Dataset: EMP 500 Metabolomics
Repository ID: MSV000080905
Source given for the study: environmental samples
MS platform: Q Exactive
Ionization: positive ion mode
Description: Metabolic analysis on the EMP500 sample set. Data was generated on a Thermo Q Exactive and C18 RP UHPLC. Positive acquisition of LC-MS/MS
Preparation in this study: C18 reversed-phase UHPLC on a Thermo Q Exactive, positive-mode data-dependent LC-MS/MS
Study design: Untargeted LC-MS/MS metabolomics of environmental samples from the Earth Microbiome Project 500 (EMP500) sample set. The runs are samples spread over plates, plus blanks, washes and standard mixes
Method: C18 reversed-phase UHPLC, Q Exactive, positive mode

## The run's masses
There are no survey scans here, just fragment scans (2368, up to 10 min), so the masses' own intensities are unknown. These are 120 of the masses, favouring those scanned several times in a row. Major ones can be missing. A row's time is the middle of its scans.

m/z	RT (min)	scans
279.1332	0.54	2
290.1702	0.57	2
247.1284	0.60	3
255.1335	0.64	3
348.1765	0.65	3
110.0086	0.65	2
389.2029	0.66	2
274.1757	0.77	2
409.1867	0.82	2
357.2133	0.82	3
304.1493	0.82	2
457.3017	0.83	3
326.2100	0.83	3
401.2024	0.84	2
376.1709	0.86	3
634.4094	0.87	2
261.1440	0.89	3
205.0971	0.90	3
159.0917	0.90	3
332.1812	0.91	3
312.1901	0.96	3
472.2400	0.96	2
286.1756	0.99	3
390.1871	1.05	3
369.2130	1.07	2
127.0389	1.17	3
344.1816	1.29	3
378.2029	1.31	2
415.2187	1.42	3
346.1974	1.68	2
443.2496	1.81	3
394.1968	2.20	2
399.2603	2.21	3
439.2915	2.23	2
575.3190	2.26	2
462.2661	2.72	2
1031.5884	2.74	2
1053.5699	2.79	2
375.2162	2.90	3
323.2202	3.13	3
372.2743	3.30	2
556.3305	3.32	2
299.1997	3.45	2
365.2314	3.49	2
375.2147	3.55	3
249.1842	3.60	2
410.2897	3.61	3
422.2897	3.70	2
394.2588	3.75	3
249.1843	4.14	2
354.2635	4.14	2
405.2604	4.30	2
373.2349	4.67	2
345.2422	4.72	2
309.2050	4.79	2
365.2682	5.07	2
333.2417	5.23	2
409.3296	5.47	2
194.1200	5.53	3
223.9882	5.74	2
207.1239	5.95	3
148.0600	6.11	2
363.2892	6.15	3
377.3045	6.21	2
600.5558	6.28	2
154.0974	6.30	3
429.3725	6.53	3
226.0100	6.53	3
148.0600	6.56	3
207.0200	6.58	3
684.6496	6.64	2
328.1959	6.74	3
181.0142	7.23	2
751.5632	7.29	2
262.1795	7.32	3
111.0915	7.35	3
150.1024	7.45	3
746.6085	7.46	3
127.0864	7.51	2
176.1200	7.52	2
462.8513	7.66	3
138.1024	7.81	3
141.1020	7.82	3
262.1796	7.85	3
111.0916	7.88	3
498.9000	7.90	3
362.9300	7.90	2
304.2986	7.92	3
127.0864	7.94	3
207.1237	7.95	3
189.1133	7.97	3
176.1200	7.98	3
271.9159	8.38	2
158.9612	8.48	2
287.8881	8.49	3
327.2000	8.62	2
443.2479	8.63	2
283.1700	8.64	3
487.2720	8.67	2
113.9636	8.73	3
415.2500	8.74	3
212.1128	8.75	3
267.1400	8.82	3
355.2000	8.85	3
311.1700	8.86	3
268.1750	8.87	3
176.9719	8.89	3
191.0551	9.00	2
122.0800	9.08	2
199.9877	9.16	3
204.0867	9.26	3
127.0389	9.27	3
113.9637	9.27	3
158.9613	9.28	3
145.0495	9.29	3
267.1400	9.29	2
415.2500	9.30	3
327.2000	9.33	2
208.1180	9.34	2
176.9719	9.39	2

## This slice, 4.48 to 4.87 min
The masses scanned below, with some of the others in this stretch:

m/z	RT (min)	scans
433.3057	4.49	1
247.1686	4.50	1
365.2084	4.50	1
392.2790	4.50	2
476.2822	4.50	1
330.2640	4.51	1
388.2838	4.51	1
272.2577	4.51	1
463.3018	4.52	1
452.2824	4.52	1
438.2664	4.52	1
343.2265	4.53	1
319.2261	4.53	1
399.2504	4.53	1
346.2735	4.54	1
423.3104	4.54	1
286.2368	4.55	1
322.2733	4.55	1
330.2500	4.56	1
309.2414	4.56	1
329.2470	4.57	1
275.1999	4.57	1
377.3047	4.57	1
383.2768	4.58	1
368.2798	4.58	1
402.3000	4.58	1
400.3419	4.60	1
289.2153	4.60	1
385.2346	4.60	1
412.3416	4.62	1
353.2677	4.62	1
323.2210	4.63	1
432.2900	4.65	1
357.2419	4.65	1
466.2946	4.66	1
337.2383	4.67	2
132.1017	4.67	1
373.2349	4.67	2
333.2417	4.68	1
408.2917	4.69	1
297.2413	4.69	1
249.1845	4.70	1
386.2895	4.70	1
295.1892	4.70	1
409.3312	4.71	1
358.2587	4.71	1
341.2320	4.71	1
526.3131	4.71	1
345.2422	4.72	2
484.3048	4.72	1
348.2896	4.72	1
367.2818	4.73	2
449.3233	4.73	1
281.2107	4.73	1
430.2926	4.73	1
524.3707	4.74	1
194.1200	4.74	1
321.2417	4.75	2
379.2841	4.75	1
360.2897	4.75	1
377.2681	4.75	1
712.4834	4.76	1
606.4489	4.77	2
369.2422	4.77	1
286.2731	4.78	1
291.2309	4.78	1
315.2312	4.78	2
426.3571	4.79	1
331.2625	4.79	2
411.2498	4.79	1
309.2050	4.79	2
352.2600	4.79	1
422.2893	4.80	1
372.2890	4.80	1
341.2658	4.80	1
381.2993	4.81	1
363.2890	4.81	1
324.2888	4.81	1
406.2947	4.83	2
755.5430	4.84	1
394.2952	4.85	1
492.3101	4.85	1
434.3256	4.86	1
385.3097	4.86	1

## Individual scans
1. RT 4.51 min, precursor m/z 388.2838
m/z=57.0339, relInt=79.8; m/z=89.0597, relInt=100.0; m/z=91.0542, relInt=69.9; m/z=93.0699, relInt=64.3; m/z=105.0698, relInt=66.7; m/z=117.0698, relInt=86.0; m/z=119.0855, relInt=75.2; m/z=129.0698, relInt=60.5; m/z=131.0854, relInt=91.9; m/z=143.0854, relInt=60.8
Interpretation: Ion formula C24H38NO3+; adduct and structure open.
Peak formulas, by exact mass: 57.0339 C3H5O+ | 91.0542 C7H7+ | 93.0699 C7H9+ | 105.0698 C8H9+ | 117.0698 C9H9+ | 119.0855 C9H11+ | 129.0698 C10H9+ | 131.0854 C10H11+ | 143.0854 C11H11+

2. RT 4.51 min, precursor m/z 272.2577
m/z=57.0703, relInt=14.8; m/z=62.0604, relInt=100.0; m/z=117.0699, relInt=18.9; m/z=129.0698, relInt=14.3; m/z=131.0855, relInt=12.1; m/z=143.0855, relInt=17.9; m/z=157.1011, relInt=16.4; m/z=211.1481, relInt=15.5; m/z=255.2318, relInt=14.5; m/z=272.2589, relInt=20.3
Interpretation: [M+H]+ of NAE 14:0, C16H33NO2 (rule-based lipid annotation). Branching and the place of the chain on the backbone are not determined.
Peak formulas, by exact mass: 57.0703 C4H9+ | 62.0604 C2H8NO+ | 255.2318 C16H31O2+ | 272.2589 C16H34NO2+ precursor

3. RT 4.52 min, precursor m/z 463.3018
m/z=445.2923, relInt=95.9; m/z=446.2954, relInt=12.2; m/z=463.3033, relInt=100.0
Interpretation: Ion C25H44NaO6+, likely [M+Na]+ of C25H44O6; structure open.
Peak formulas, by exact mass: 445.2923 C25H42NaO5+ | 463.3033 C25H44NaO6+ precursor

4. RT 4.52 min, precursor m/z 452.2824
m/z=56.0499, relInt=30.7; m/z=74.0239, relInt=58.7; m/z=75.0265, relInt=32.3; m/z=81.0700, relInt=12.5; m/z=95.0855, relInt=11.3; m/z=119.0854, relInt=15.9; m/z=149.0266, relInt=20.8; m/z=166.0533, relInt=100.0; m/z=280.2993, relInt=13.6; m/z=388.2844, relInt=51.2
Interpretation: Ion C25H42NO4S+, likely [M+H]+ of C25H41NO4S; structure open.
Peak formulas, by exact mass: 56.0499 C3H6N+ | 74.0239 C2H4NO2+ | 75.0265 C3H7S+ | 81.0700 C6H9+ | 95.0855 C7H11+ | 119.0854 C9H11+ | 149.0266 C5H9O3S+ | 166.0533 C5H12NO3S+ | 280.2993 C19H38N+ | 388.2844 C24H38NO3+

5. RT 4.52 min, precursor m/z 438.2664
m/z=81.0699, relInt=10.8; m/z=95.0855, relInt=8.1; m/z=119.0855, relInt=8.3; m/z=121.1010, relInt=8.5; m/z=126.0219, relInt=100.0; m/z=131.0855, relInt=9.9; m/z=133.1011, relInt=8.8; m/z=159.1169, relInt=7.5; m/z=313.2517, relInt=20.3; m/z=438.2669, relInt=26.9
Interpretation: A weak lead: FA 22:5 amide of taurine, C24H39NO4S, [M+H]+.
Peak formulas, by exact mass: 81.0699 C6H9+ | 95.0855 C7H11+ | 119.0855 C9H11+ | 121.1010 C9H13+ | 126.0219 C2H8NO3S+ | 131.0855 C10H11+ | 133.1011 C10H13+ | 159.1169 C12H15+ | 313.2517 C22H33O+ | 438.2669 C24H40NO4S+ precursor

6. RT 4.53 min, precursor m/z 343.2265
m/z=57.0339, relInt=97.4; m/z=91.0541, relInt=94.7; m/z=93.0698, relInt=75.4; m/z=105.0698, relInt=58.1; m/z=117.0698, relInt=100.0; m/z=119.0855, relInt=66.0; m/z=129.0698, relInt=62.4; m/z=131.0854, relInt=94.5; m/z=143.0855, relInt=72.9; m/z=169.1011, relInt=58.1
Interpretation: Ion formula C22H31O3+; adduct and structure open.
Peak formulas, by exact mass: 57.0339 C3H5O+ | 91.0541 C7H7+ | 93.0698 C7H9+ | 105.0698 C8H9+ | 117.0698 C9H9+ | 119.0855 C9H11+ | 129.0698 C10H9+ | 131.0854 C10H11+ | 143.0855 C11H11+ | 169.1011 C13H13+

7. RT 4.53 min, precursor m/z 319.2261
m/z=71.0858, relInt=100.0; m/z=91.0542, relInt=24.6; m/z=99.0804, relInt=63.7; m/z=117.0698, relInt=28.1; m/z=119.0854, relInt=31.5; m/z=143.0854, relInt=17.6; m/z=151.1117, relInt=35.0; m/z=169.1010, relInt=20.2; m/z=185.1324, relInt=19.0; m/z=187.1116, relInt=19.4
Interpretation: Ion formula C20H31O3+; adduct and structure open.
Peak formulas, by exact mass: 71.0858 C5H11+ | 91.0542 C7H7+ | 99.0804 C6H11O+ | 117.0698 C9H9+ | 119.0854 C9H11+ | 143.0854 C11H11+ | 151.1117 C10H15O+ | 169.1010 C13H13+ | 185.1324 C14H17+ | 187.1116 C13H15O+

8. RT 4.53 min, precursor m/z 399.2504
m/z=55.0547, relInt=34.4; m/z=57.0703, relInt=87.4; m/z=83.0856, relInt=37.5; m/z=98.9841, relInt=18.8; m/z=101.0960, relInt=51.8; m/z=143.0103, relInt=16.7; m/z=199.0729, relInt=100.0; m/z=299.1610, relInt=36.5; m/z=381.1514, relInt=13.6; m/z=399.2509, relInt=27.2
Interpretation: Best structure, with high confidence: Tri(butoxyethyl)phosphate, CCCCOCCOP(=O)(OCCOCCCC)OCCOCCCC (C18H39O7P, [M+H]+). Class: Organic phosphoric acids and derivatives.
Possible structures for C18H39O7P [M+H]+ (probability): 94% Tri(butoxyethyl)phosphate, CCCCOCCOP(=O)(OCCOCCCC)OCCOCCCC | 6% other
Peak formulas, by exact mass: 55.0547 C4H7+ | 57.0703 C4H9+ from *CCCC | 83.0856 C6H11+ | 98.9841 H4O4P+ | 101.0960 C6H13O+ from *CCOCCCC | 143.0103 C2H8O5P+ | 199.0729 C6H16O5P+ | 299.1610 C12H28O6P+ from *OP(=O)(OCCOCCCC)OCCOCCCC | 399.2509 C18H40O7P+ precursor

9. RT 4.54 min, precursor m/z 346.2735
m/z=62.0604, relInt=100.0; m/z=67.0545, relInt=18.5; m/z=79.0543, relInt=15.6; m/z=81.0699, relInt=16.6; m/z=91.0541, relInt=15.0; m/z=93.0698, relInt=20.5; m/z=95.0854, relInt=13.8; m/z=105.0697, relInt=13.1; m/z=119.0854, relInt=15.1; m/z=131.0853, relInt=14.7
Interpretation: Level 3: NAE 20:5 | C22H35NO2 | [M+H]+.
Peak formulas, by exact mass: 62.0604 C2H8NO+ | 67.0545 C5H7+ | 79.0543 C6H7+ | 81.0699 C6H9+ | 91.0541 C7H7+ | 93.0698 C7H9+ | 95.0854 C7H11+ | 105.0697 C8H9+ | 119.0854 C9H11+ | 131.0853 C10H11+

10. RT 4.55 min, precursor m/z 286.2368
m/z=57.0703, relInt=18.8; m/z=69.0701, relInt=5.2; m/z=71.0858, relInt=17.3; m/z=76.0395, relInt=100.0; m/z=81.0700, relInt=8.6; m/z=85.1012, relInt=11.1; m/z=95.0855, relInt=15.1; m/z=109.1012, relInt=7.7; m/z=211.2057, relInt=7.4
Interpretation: Level 2: Gly-C14:0 | C16H31NO3 | [M+H]+ | CCCCCCCCCCCCCC(=O)NCC(=O)O Branching and double-bond position are not determined by this spectrum.
Peak formulas, by exact mass: 57.0703 C4H9+ | 69.0701 C5H9+ | 71.0858 C5H11+ | 76.0395 C2H6NO2+ | 81.0700 C6H9+ | 85.1012 C6H13+ | 95.0855 C7H11+ | 109.1012 C8H13+

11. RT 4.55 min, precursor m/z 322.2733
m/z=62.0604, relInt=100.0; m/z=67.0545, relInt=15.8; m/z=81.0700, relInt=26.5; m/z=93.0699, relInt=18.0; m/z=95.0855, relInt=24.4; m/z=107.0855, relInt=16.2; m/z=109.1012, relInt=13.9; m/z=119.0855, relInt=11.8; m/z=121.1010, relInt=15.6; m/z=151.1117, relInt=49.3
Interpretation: NAE 18:3, C20H35NO2, [M+H]+; N-acylethanolamine by its class-specific fragments.
Peak formulas, by exact mass: 62.0604 C2H8NO+ | 67.0545 C5H7+ | 81.0700 C6H9+ | 93.0699 C7H9+ | 95.0855 C7H11+ | 107.0855 C8H11+ | 109.1012 C8H13+ | 119.0855 C9H11+ | 121.1010 C9H13+ | 151.1117 C10H15O+

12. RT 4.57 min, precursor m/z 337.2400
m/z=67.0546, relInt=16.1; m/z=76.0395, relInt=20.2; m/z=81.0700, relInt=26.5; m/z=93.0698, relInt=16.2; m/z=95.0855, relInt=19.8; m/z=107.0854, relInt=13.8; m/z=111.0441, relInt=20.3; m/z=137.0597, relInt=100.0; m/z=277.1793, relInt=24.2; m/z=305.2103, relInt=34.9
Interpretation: By mass alone: 111.0441 C6H7O2+, 107.0854 C8H11+, 95.0855 C7H11+, 93.0698 C7H9+, 81.0700 C6H9+, 76.0395 C2H6NO2+, 67.0546 C5H7+.

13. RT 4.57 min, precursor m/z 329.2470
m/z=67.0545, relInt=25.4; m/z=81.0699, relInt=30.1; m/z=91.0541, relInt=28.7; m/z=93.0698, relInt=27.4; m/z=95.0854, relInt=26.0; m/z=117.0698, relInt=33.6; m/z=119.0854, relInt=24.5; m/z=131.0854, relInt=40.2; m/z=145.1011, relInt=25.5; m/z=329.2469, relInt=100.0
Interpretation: Ion formula C22H33O2+; adduct and structure open.
Peak formulas, by exact mass: 67.0545 C5H7+ | 81.0699 C6H9+ | 91.0541 C7H7+ | 93.0698 C7H9+ | 95.0854 C7H11+ | 117.0698 C9H9+ | 119.0854 C9H11+ | 131.0854 C10H11+ | 145.1011 C11H13+ | 329.2469 C22H33O2+ precursor

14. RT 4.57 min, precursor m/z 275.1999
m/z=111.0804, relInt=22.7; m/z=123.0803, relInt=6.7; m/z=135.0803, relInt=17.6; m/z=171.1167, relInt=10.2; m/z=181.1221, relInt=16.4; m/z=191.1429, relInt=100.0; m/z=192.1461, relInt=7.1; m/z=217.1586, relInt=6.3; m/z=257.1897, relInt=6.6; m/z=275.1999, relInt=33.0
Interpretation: Ion formula C18H27O2+; adduct and structure open.
Peak formulas, by exact mass: 111.0804 C7H11O+ | 123.0803 C8H11O+ | 135.0803 C9H11O+ | 171.1167 C13H15+ | 181.1221 C11H17O2+ | 191.1429 C13H19O+ | 217.1586 C15H21O+ | 257.1897 C18H25O+ | 275.1999 C18H27O2+ precursor

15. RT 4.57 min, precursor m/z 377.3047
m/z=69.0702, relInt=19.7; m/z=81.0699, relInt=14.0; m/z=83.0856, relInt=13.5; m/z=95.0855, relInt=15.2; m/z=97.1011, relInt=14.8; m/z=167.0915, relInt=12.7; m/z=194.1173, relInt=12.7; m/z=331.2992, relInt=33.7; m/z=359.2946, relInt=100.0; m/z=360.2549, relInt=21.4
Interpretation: Ion formula C24H41O3+; adduct and structure open.
Possible structures for C24H40O3 [M+H]+ (probability): 12% CCCCCc1oc(C=CCCCCCCCCCCC(=O)O)c(C)c1C (in silico) | 88% other
Peak formulas, by exact mass: 69.0702 C5H9+ | 81.0699 C6H9+ | 83.0856 C6H11+ | 95.0855 C7H11+ | 97.1011 C7H13+ | 331.2992 C23H39O+ | 359.2946 C24H39O2+

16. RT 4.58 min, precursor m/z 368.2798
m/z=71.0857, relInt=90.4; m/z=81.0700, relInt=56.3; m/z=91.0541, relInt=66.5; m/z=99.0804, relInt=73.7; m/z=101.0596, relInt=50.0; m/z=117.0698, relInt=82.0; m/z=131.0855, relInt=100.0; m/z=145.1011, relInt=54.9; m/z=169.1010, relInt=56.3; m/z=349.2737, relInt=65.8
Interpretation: Ion formula C21H38NO4+; adduct and structure open.
Peak formulas, by exact mass: 71.0857 C5H11+ | 81.0700 C6H9+ | 91.0541 C7H7+ | 99.0804 C6H11O+ | 101.0596 C5H9O2+ | 117.0698 C9H9+ | 131.0855 C10H11+ | 145.1011 C11H13+ | 169.1010 C13H13+

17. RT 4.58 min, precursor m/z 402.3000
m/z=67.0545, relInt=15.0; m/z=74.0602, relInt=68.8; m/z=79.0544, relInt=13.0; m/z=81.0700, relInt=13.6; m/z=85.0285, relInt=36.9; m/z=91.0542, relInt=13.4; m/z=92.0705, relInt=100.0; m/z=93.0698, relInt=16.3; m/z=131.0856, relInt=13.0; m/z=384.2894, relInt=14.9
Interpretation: Ion formula C25H40NO3+; adduct and structure open.
Peak formulas, by exact mass: 67.0545 C5H7+ | 74.0602 C3H8NO+ | 79.0544 C6H7+ | 81.0700 C6H9+ | 85.0285 C4H5O2+ | 91.0542 C7H7+ | 92.0705 C3H10NO2+ | 93.0698 C7H9+ | 131.0856 C10H11+ | 384.2894 C25H38NO2+

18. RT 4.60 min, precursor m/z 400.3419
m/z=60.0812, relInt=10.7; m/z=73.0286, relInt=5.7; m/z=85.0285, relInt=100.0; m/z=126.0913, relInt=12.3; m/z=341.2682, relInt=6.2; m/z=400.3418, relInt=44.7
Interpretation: acylcarnitine; CAR 16:0; C23H45NO4; [M+H]+.
Peak formulas, by exact mass: 60.0812 C3H10N+ | 73.0286 C3H5O2+ | 85.0285 C4H5O2+ | 126.0913 C7H12NO+ | 341.2682 C20H37O4+ | 400.3418 C23H46NO4+ precursor

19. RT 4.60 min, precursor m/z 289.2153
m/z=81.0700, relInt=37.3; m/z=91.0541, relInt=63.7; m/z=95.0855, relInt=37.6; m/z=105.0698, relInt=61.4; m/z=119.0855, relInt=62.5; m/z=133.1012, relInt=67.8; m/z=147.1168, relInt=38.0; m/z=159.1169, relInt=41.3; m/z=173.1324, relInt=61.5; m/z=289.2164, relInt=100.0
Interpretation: Ion formula C19H29O2+; adduct and structure open.
Peak formulas, by exact mass: 81.0700 C6H9+ | 91.0541 C7H7+ | 95.0855 C7H11+ | 105.0698 C8H9+ | 119.0855 C9H11+ | 133.1012 C10H13+ | 147.1168 C11H15+ | 159.1169 C12H15+ | 173.1324 C13H17+ | 289.2164 C19H29O2+ precursor

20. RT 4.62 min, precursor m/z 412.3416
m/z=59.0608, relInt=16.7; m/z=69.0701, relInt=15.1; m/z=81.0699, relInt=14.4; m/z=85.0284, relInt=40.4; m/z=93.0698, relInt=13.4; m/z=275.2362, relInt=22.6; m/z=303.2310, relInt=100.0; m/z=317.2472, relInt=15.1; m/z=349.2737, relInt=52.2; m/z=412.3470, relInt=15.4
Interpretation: Ion formula C24H46NO4+; adduct and structure open. A better scan would help confirm this.
Peak formulas, by exact mass: 69.0701 C5H9+ | 81.0699 C6H9+ | 85.0284 C4H5O2+ | 93.0698 C7H9+ | 317.2472 C21H33O2+ | 349.2737 C22H37O3+

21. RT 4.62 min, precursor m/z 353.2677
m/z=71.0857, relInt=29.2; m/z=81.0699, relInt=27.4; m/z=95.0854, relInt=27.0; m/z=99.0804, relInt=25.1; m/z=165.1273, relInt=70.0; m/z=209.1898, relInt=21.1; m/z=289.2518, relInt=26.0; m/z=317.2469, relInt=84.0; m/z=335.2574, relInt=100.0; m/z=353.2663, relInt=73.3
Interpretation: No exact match. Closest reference: FA 18:2;O3 ([M+H-H2O]+ 311.2217), shifted by +42.0470 (+C3H6). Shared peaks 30, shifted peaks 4. That gives C21H37O4+. The formula is firmer than the structure.
Peak formulas, by exact mass: 81.0699 C6H9+ | 95.0854 C7H11+ | 165.1273 C11H17O+ | 317.2469 C21H33O2+ | 335.2574 C21H35O3+ | 353.2663 C21H37O4+ precursor

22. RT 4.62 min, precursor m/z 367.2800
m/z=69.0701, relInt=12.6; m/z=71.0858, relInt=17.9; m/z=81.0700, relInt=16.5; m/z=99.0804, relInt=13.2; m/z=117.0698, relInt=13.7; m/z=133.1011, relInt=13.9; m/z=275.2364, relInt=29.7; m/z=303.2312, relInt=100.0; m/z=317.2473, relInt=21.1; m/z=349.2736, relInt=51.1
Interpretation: By mass alone: 133.1011 C10H13+, 117.0698 C9H9+, 99.0804 C6H11O+, 81.0700 C6H9+, 71.0858 C5H11+, 69.0701 C5H9+.

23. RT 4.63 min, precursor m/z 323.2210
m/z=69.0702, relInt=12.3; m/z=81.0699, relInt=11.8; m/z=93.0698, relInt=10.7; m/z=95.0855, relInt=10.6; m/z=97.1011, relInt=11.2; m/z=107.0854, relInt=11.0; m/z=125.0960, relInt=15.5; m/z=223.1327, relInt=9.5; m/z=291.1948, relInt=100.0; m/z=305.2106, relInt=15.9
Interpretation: Ion formula C19H31O4+; adduct and structure open.
Peak formulas, by exact mass: 69.0702 C5H9+ | 81.0699 C6H9+ | 93.0698 C7H9+ | 95.0855 C7H11+ | 97.1011 C7H13+ | 107.0854 C8H11+ | 125.0960 C8H13O+ | 223.1327 C13H19O3+ | 291.1948 C18H27O3+ | 305.2106 C19H29O3+

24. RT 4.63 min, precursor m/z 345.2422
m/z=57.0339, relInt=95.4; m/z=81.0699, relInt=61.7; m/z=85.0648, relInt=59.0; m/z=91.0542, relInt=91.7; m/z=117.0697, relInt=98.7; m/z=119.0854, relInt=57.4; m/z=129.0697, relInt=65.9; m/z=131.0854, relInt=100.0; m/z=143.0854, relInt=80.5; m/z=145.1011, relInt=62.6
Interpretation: Ion formula C22H33O3+; adduct and structure open.
Peak formulas, by exact mass: 57.0339 C3H5O+ | 81.0699 C6H9+ | 85.0648 C5H9O+ | 91.0542 C7H7+ | 117.0697 C9H9+ | 119.0854 C9H11+ | 129.0697 C10H9+ | 131.0854 C10H11+ | 143.0854 C11H11+ | 145.1011 C11H13+

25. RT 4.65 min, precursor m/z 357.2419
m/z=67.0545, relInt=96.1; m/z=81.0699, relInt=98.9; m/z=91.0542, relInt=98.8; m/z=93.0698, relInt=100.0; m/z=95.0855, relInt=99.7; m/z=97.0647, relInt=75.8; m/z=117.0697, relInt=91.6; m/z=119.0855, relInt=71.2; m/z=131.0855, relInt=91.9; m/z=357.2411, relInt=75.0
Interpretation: Ion formula C23H33O3+; adduct and structure open.
Peak formulas, by exact mass: 67.0545 C5H7+ | 81.0699 C6H9+ | 91.0542 C7H7+ | 93.0698 C7H9+ | 95.0855 C7H11+ | 97.0647 C6H9O+ | 117.0697 C9H9+ | 119.0855 C9H11+ | 131.0855 C10H11+ | 357.2411 C23H33O3+ precursor

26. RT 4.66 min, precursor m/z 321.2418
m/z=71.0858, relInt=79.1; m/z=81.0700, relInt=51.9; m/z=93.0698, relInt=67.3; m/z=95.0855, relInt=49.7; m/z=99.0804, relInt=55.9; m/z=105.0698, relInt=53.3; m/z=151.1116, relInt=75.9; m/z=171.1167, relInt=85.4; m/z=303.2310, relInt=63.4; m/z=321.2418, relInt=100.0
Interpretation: Ion formula C20H33O3+; adduct and structure open.
Peak formulas, by exact mass: 71.0858 C5H11+ | 81.0700 C6H9+ | 93.0698 C7H9+ | 95.0855 C7H11+ | 99.0804 C6H11O+ | 105.0698 C8H9+ | 151.1116 C10H15O+ | 171.1167 C13H15+ | 303.2310 C20H31O2+ | 321.2418 C20H33O3+ precursor

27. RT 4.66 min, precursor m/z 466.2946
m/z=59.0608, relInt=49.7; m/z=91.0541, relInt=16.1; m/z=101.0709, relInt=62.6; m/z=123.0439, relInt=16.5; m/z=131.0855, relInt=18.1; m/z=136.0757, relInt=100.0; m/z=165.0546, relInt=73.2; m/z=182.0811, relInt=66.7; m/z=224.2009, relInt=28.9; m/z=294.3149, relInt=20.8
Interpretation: C29H39NO4, [M+H]+: FA 20:5 amide of tyrosine or an isomer (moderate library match).
Peak formulas, by exact mass: 91.0541 C7H7+ | 123.0439 C7H7O2+ | 131.0855 C10H11+ | 136.0757 C8H10NO+ | 165.0546 C9H9O3+ | 182.0811 C9H12NO3+

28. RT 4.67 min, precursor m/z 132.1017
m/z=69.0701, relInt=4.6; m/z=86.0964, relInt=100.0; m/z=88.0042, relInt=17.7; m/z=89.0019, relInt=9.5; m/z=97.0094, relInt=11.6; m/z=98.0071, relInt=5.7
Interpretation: Ion C6H14NO2+, likely [M+H]+ of C6H13NO2; structure open. Class: Carboxylic acids and derivatives.
Possible structures for C6H13NO2 [M+H]+ (probability): 13% Leucine, CC(C)CC(N)C(=O)O | 6% Isoleucine, CCC(C)C(N)C(=O)O | 4% Norleucine, CCCCC(N)C(=O)O | 77% other
Peak formulas, by exact mass: 69.0701 C5H9+ | 86.0964 C5H12N+

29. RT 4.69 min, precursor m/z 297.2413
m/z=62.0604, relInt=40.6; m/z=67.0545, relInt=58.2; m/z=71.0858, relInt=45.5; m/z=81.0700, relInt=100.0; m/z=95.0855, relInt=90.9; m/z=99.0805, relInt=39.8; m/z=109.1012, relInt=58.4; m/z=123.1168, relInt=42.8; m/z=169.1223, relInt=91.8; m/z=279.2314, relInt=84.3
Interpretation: Ion formula C18H33O3+; adduct and structure open.
Peak formulas, by exact mass: 67.0545 C5H7+ | 71.0858 C5H11+ | 81.0700 C6H9+ | 95.0855 C7H11+ | 99.0805 C6H11O+ | 109.1012 C8H13+ | 123.1168 C9H15+ | 169.1223 C10H17O2+ | 279.2314 C18H31O2+

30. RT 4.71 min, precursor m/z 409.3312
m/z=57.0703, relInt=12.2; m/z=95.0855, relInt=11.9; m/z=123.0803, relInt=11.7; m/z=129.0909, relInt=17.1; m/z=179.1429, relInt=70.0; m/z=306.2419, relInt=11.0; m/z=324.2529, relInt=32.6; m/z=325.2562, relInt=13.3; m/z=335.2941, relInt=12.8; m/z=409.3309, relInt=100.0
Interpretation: Likely the lipid MG 22:3 (C25H44O4, [M+H]+).
Peak formulas, by exact mass: 57.0703 C4H9+ | 95.0855 C7H11+ | 123.0803 C8H11O+ | 129.0909 C7H13O2+ | 179.1429 C12H19O+ | 335.2941 C22H39O2+ | 409.3309 C25H45O4+ precursor

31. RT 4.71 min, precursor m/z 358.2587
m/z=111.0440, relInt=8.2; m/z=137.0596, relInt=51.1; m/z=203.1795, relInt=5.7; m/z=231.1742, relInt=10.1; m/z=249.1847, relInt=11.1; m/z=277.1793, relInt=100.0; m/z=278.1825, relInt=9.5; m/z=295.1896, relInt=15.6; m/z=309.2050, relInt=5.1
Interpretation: [M+NH4]+ of C19H32O5; a weak lead is COC(=O)CCCCCCCCCCC1(OC)OC(=O)C(C)=C1C or something close to it.
Possible structures for C19H32O5 [M+NH4]+ (probability): 46% COC(=O)CCCCCCCCCCC1(OC)OC(=O)C(C)=C1C | 4% COC1(OC)CC(=O)C(CCCCCCCCCCO)=C(C)C1=O | 50% other
Peak formulas, by exact mass: 111.0440 C6H7O2+ | 137.0596 C8H9O2+ | 231.1742 C16H23O+ | 249.1847 C16H25O2+ | 277.1793 C17H25O3+ | 295.1896 C17H27O4+ | 309.2050 C18H29O4+

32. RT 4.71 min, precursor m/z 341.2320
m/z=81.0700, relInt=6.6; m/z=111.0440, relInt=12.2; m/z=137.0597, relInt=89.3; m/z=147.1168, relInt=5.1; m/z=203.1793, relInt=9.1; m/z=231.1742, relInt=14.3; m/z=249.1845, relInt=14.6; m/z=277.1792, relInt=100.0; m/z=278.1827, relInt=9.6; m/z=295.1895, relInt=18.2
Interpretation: Elutes with scan 31, and together they fit one molecule, C19H32O5, as [M+NH4]+ there and [M+H]+ here. The ion is then C19H33O5+.
Possible structures for C19H32O5 [M+H]+ (probability): 26% COC(=O)CCCCCCCCCCC1(OC)OC(=O)C(C)=C1C | 3% CCOC(=O)CCCCCCCCCCC1(O)OC(=O)C(C)=C1C (in silico) | 71% other
Peak formulas, by exact mass: 81.0700 C6H9+ | 111.0440 C6H7O2+ | 137.0597 C8H9O2+ | 147.1168 C11H15+ | 203.1793 C15H23+ | 231.1742 C16H23O+ | 249.1845 C16H25O2+ | 277.1792 C17H25O3+ | 295.1895 C17H27O4+

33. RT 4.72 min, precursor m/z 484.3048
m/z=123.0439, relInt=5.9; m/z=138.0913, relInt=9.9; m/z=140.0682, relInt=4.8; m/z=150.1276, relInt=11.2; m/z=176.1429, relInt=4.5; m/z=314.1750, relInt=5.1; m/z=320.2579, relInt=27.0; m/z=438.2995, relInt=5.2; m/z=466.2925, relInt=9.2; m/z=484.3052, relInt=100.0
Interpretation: Ion formula probably C29H42NO5+.
Peak formulas, by exact mass: 123.0439 C7H7O2+ | 138.0913 C8H12NO+ | 150.1276 C10H16N+ | 176.1429 C12H18N+ | 314.1750 C19H24NO3+ | 320.2579 C20H34NO2+ | 438.2995 C28H40NO3+ | 466.2925 C29H40NO4+ | 484.3052 C29H42NO5+ precursor

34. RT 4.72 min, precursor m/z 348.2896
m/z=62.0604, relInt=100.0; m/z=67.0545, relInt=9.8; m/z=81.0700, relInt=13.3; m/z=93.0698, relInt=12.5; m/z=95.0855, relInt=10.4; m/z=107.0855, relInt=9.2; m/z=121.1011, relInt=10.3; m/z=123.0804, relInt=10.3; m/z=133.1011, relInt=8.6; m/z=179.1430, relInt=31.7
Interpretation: [M+H]+ of NAE 20:4, C22H37NO2 (rule-based lipid annotation).
Peak formulas, by exact mass: 62.0604 C2H8NO+ | 67.0545 C5H7+ | 81.0700 C6H9+ | 93.0698 C7H9+ | 95.0855 C7H11+ | 107.0855 C8H11+ | 121.1011 C9H13+ | 123.0804 C8H11O+ | 133.1011 C10H13+ | 179.1430 C12H19O+

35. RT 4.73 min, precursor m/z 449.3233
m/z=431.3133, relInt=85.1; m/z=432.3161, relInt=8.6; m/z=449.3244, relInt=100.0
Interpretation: Ion formula probably C25H46NaO5+.
Peak formulas, by exact mass: 431.3133 C25H44NaO4+ | 449.3244 C25H46NaO5+ precursor

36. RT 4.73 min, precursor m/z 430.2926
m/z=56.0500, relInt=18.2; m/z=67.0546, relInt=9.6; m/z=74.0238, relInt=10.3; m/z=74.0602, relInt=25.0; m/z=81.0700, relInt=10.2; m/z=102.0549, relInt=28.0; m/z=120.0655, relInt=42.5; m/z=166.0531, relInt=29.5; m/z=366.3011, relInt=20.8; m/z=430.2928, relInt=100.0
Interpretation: Ion formula probably C24H41NNaO4+. Another ion of the same compound would help confirm this.
Peak formulas, by exact mass: 56.0500 C3H6N+ | 67.0546 C5H7+ | 74.0238 C2H4NO2+ | 74.0602 C3H8NO+ | 81.0700 C6H9+ | 102.0549 C4H8NO2+ | 120.0655 C4H10NO3+ | 366.3011 C22H40NO3+ | 430.2928 C24H41NNaO4+ precursor

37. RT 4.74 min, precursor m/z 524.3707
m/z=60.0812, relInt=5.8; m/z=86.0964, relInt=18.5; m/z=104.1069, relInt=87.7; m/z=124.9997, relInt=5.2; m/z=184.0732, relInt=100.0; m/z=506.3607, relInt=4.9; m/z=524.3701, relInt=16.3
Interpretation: [M+H]+ of LPC 18:0, C26H54NO7P (rule-based lipid annotation).
Peak formulas, by exact mass: 60.0812 C3H10N+ | 86.0964 C5H12N+ | 104.1069 C5H14NO+ | 124.9997 C2H6O4P+ | 184.0732 C5H15NO4P+ | 506.3607 C26H53NO6P+ | 524.3701 C26H55NO7P+ precursor

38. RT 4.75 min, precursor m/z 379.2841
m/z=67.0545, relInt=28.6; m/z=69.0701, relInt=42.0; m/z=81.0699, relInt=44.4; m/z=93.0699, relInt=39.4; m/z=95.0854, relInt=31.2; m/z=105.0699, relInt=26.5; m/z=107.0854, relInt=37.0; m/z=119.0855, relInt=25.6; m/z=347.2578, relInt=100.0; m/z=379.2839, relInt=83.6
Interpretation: Ion formula C23H39O4+; adduct and structure open.
Peak formulas, by exact mass: 67.0545 C5H7+ | 69.0701 C5H9+ | 81.0699 C6H9+ | 93.0699 C7H9+ | 95.0854 C7H11+ | 105.0699 C8H9+ | 107.0854 C8H11+ | 119.0855 C9H11+ | 347.2578 C22H35O3+ | 379.2839 C23H39O4+ precursor

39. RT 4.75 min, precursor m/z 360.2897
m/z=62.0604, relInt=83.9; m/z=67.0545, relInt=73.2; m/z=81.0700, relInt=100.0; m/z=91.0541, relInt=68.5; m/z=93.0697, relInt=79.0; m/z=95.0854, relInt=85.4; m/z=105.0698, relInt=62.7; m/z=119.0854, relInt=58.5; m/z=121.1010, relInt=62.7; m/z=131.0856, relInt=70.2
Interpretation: NAE 21:5, C23H37NO2, [M+H]+; N-acylethanolamine by its class-specific fragments.
Peak formulas, by exact mass: 62.0604 C2H8NO+ | 67.0545 C5H7+ | 81.0700 C6H9+ | 91.0541 C7H7+ | 93.0697 C7H9+ | 95.0854 C7H11+ | 105.0698 C8H9+ | 119.0854 C9H11+ | 121.1010 C9H13+ | 131.0856 C10H11+

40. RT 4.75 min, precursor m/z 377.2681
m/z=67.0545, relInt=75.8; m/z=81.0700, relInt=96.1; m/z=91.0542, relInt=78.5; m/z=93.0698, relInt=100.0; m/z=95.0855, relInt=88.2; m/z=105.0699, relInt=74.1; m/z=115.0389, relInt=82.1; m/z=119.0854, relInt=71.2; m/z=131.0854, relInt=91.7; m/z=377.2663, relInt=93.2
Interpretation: Ion formula C23H37O4+; adduct and structure open.
Peak formulas, by exact mass: 67.0545 C5H7+ | 81.0700 C6H9+ | 91.0542 C7H7+ | 93.0698 C7H9+ | 95.0855 C7H11+ | 105.0699 C8H9+ | 115.0389 C5H7O3+ | 119.0854 C9H11+ | 131.0854 C10H11+ | 377.2663 C23H37O4+ precursor

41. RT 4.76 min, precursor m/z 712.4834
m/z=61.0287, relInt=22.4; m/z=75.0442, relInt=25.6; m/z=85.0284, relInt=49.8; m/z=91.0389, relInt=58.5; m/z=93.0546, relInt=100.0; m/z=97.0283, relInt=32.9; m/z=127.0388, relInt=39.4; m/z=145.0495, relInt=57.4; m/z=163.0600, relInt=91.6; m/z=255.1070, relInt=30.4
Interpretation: Ion C35H70NO13+, likely [M+NH4]+ of C35H66O13; structure open.
Peak formulas, by exact mass: 61.0287 C2H5O2+ | 75.0442 C3H7O2+ | 85.0284 C4H5O2+ | 91.0389 C3H7O3+ | 93.0546 C3H9O3+ | 97.0283 C5H5O2+ | 127.0388 C6H7O3+ | 145.0495 C6H9O4+ | 163.0600 C6H11O5+ | 255.1070 C9H19O8+

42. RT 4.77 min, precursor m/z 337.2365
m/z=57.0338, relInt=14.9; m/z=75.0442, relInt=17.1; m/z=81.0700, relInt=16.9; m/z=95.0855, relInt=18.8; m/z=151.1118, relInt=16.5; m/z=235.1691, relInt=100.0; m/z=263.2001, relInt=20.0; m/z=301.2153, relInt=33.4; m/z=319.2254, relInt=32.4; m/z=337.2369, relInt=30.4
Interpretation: Ion formula C20H33O4+; adduct and structure open.
Peak formulas, by exact mass: 57.0338 C3H5O+ | 75.0442 C3H7O2+ | 81.0700 C6H9+ | 95.0855 C7H11+ | 151.1118 C10H15O+ | 235.1691 C15H23O2+ | 263.2001 C17H27O2+ | 301.2153 C20H29O2+ | 319.2254 C20H31O3+ | 337.2369 C20H33O4+ precursor

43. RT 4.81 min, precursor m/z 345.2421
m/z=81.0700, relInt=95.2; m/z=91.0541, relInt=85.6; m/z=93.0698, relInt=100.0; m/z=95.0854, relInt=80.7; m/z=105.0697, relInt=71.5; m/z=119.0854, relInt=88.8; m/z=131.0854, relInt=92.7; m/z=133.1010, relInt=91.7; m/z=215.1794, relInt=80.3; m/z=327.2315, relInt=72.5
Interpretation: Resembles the [M+H]+ spectrum of FA 22:6 (m/z 329.2475); the precursor differs by +O. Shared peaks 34, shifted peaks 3. Likely C22H32O3, observed as [M+H]+. Most simply an extra oxygen (hydroxylated or oxidized form), position undetermined. The formula is firmer than the structure.
Peak formulas, by exact mass: 81.0700 C6H9+ | 91.0541 C7H7+ | 93.0698 C7H9+ | 95.0854 C7H11+ | 105.0697 C8H9+ | 119.0854 C9H11+ | 131.0854 C10H11+ | 133.1010 C10H13+ | 215.1794 C16H23+ | 327.2315 C22H31O2+

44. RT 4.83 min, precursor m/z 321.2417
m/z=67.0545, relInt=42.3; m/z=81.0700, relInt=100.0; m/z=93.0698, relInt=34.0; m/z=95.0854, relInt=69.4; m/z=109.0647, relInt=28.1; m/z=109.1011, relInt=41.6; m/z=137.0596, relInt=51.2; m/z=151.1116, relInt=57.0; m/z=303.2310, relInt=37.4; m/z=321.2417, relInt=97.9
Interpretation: Ion formula C20H33O3+; adduct and structure open.
Peak formulas, by exact mass: 67.0545 C5H7+ | 81.0700 C6H9+ | 93.0698 C7H9+ | 95.0854 C7H11+ | 109.0647 C7H9O+ | 109.1011 C8H13+ | 137.0596 C8H9O2+ | 151.1116 C10H15O+ | 303.2310 C20H31O2+ | 321.2417 C20H33O3+ precursor

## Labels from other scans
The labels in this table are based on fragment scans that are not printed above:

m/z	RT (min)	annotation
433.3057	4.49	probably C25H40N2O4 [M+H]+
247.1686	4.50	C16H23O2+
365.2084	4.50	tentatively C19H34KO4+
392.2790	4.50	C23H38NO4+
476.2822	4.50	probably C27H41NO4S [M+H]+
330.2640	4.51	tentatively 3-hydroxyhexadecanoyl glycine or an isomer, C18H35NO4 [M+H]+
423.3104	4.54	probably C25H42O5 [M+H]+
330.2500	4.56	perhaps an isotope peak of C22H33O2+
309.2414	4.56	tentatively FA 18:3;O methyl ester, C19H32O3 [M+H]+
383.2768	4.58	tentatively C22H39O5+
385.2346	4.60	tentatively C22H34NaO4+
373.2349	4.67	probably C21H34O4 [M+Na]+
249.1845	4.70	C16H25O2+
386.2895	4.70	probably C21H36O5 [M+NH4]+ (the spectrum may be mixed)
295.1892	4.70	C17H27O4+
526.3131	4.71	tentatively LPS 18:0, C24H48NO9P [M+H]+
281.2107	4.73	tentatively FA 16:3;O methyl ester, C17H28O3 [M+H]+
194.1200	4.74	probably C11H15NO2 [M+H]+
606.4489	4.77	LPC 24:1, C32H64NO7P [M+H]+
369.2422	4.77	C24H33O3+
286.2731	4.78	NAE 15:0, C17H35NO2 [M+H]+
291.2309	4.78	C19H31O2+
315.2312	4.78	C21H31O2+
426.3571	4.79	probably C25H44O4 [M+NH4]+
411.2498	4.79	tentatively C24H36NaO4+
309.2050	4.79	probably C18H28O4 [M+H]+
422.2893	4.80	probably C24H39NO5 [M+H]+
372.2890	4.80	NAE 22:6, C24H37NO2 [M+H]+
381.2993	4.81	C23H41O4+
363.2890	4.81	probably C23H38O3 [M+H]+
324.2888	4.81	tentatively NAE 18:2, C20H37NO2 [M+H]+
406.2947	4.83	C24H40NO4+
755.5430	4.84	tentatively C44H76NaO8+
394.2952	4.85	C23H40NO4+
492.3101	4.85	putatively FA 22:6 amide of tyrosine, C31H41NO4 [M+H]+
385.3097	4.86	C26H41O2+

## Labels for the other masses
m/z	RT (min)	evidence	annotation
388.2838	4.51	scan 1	C24H38NO3+
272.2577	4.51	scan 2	NAE 14:0, C16H33NO2 [M+H]+
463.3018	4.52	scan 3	probably C25H44O6 [M+Na]+
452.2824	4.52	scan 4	probably C25H41NO4S [M+H]+
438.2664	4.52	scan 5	tentatively FA 22:5 amide of taurine, C24H39NO4S [M+H]+
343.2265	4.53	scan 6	C22H31O3+
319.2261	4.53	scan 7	C20H31O3+
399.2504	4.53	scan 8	Tri(butoxyethyl)phosphate, C18H39O7P [M+H]+, usually a lab contaminant
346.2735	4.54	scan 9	NAE 20:5, C22H35NO2 [M+H]+
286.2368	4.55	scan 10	putatively Gly-C14:0 or an isomer, C16H31NO3 [M+H]+
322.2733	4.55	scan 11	NAE 18:3, C20H35NO2 [M+H]+
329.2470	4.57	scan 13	C22H33O2+
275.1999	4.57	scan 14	C18H27O2+
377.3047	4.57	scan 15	C24H41O3+
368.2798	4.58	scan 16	C21H38NO4+
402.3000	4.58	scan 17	C25H40NO3+
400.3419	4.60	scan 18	CAR 16:0, C23H45NO4 [M+H]+
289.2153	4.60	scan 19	C19H29O2+
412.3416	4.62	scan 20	probably C24H46NO4+
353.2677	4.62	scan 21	C21H37O4+
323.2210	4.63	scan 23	C19H31O4+
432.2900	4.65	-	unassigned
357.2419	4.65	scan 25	C23H33O3+
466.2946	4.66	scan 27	tentatively FA 20:5 amide of tyrosine or an isomer, C29H39NO4 [M+H]+
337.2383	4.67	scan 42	C20H33O4+
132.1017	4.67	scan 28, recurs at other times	probably C6H13NO2 [M+H]+ (perhaps background, or a peak's tail)
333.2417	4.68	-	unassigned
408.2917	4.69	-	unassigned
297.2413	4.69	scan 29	C18H33O3+
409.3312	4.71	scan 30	likely MG 22:3, C25H44O4 [M+H]+
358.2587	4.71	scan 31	tentatively COC(=O)CCCCCCCCCCC1(OC)OC(=O)C(C)=C1C or an isomer, C19H32O5 [M+NH4]+
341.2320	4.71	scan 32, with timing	probably [M+H]+ of the molecule that gives 358.2587 (tentatively COC(=O)CCCCCCCCCCC1(OC)OC(=O)C(C)=C1C or an isomer)
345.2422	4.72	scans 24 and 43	probably C22H32O3 [M+H]+
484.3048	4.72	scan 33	tentatively C29H42NO5+
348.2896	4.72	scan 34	NAE 20:4, C22H37NO2 [M+H]+
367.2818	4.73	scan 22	unassigned
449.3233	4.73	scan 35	tentatively C25H46NaO5+
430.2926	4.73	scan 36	tentatively C24H41NNaO4+
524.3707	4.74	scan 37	LPC 18:0, C26H54NO7P [M+H]+
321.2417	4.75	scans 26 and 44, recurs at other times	C20H33O3+ (perhaps background, or a peak's tail)
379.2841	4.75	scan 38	C23H39O4+
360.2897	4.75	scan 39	NAE 21:5, C23H37NO2 [M+H]+
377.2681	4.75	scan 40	C23H37O4+
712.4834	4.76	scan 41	probably C35H66O13 [M+NH4]+
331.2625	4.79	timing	probably [M+H-NH3]+ of the molecule that gives 348.2896 (NAE 20:4)
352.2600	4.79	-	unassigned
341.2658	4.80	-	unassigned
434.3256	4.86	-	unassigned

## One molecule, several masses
- At 4.71 min, 2 masses probably come from one molecule, tentatively COC(=O)CCCCCCCCCCC1(OC)OC(=O)C(C)=C1C or an isomer (C19H32O5): 358.2587 [M+NH4]+ and 341.2320 [M+H]+.
- At 4.72 min, 2 masses probably come from one molecule, NAE 20:4 (C22H37NO2): 348.2896 [M+H]+ and 331.2625 [M+H-NH3]+.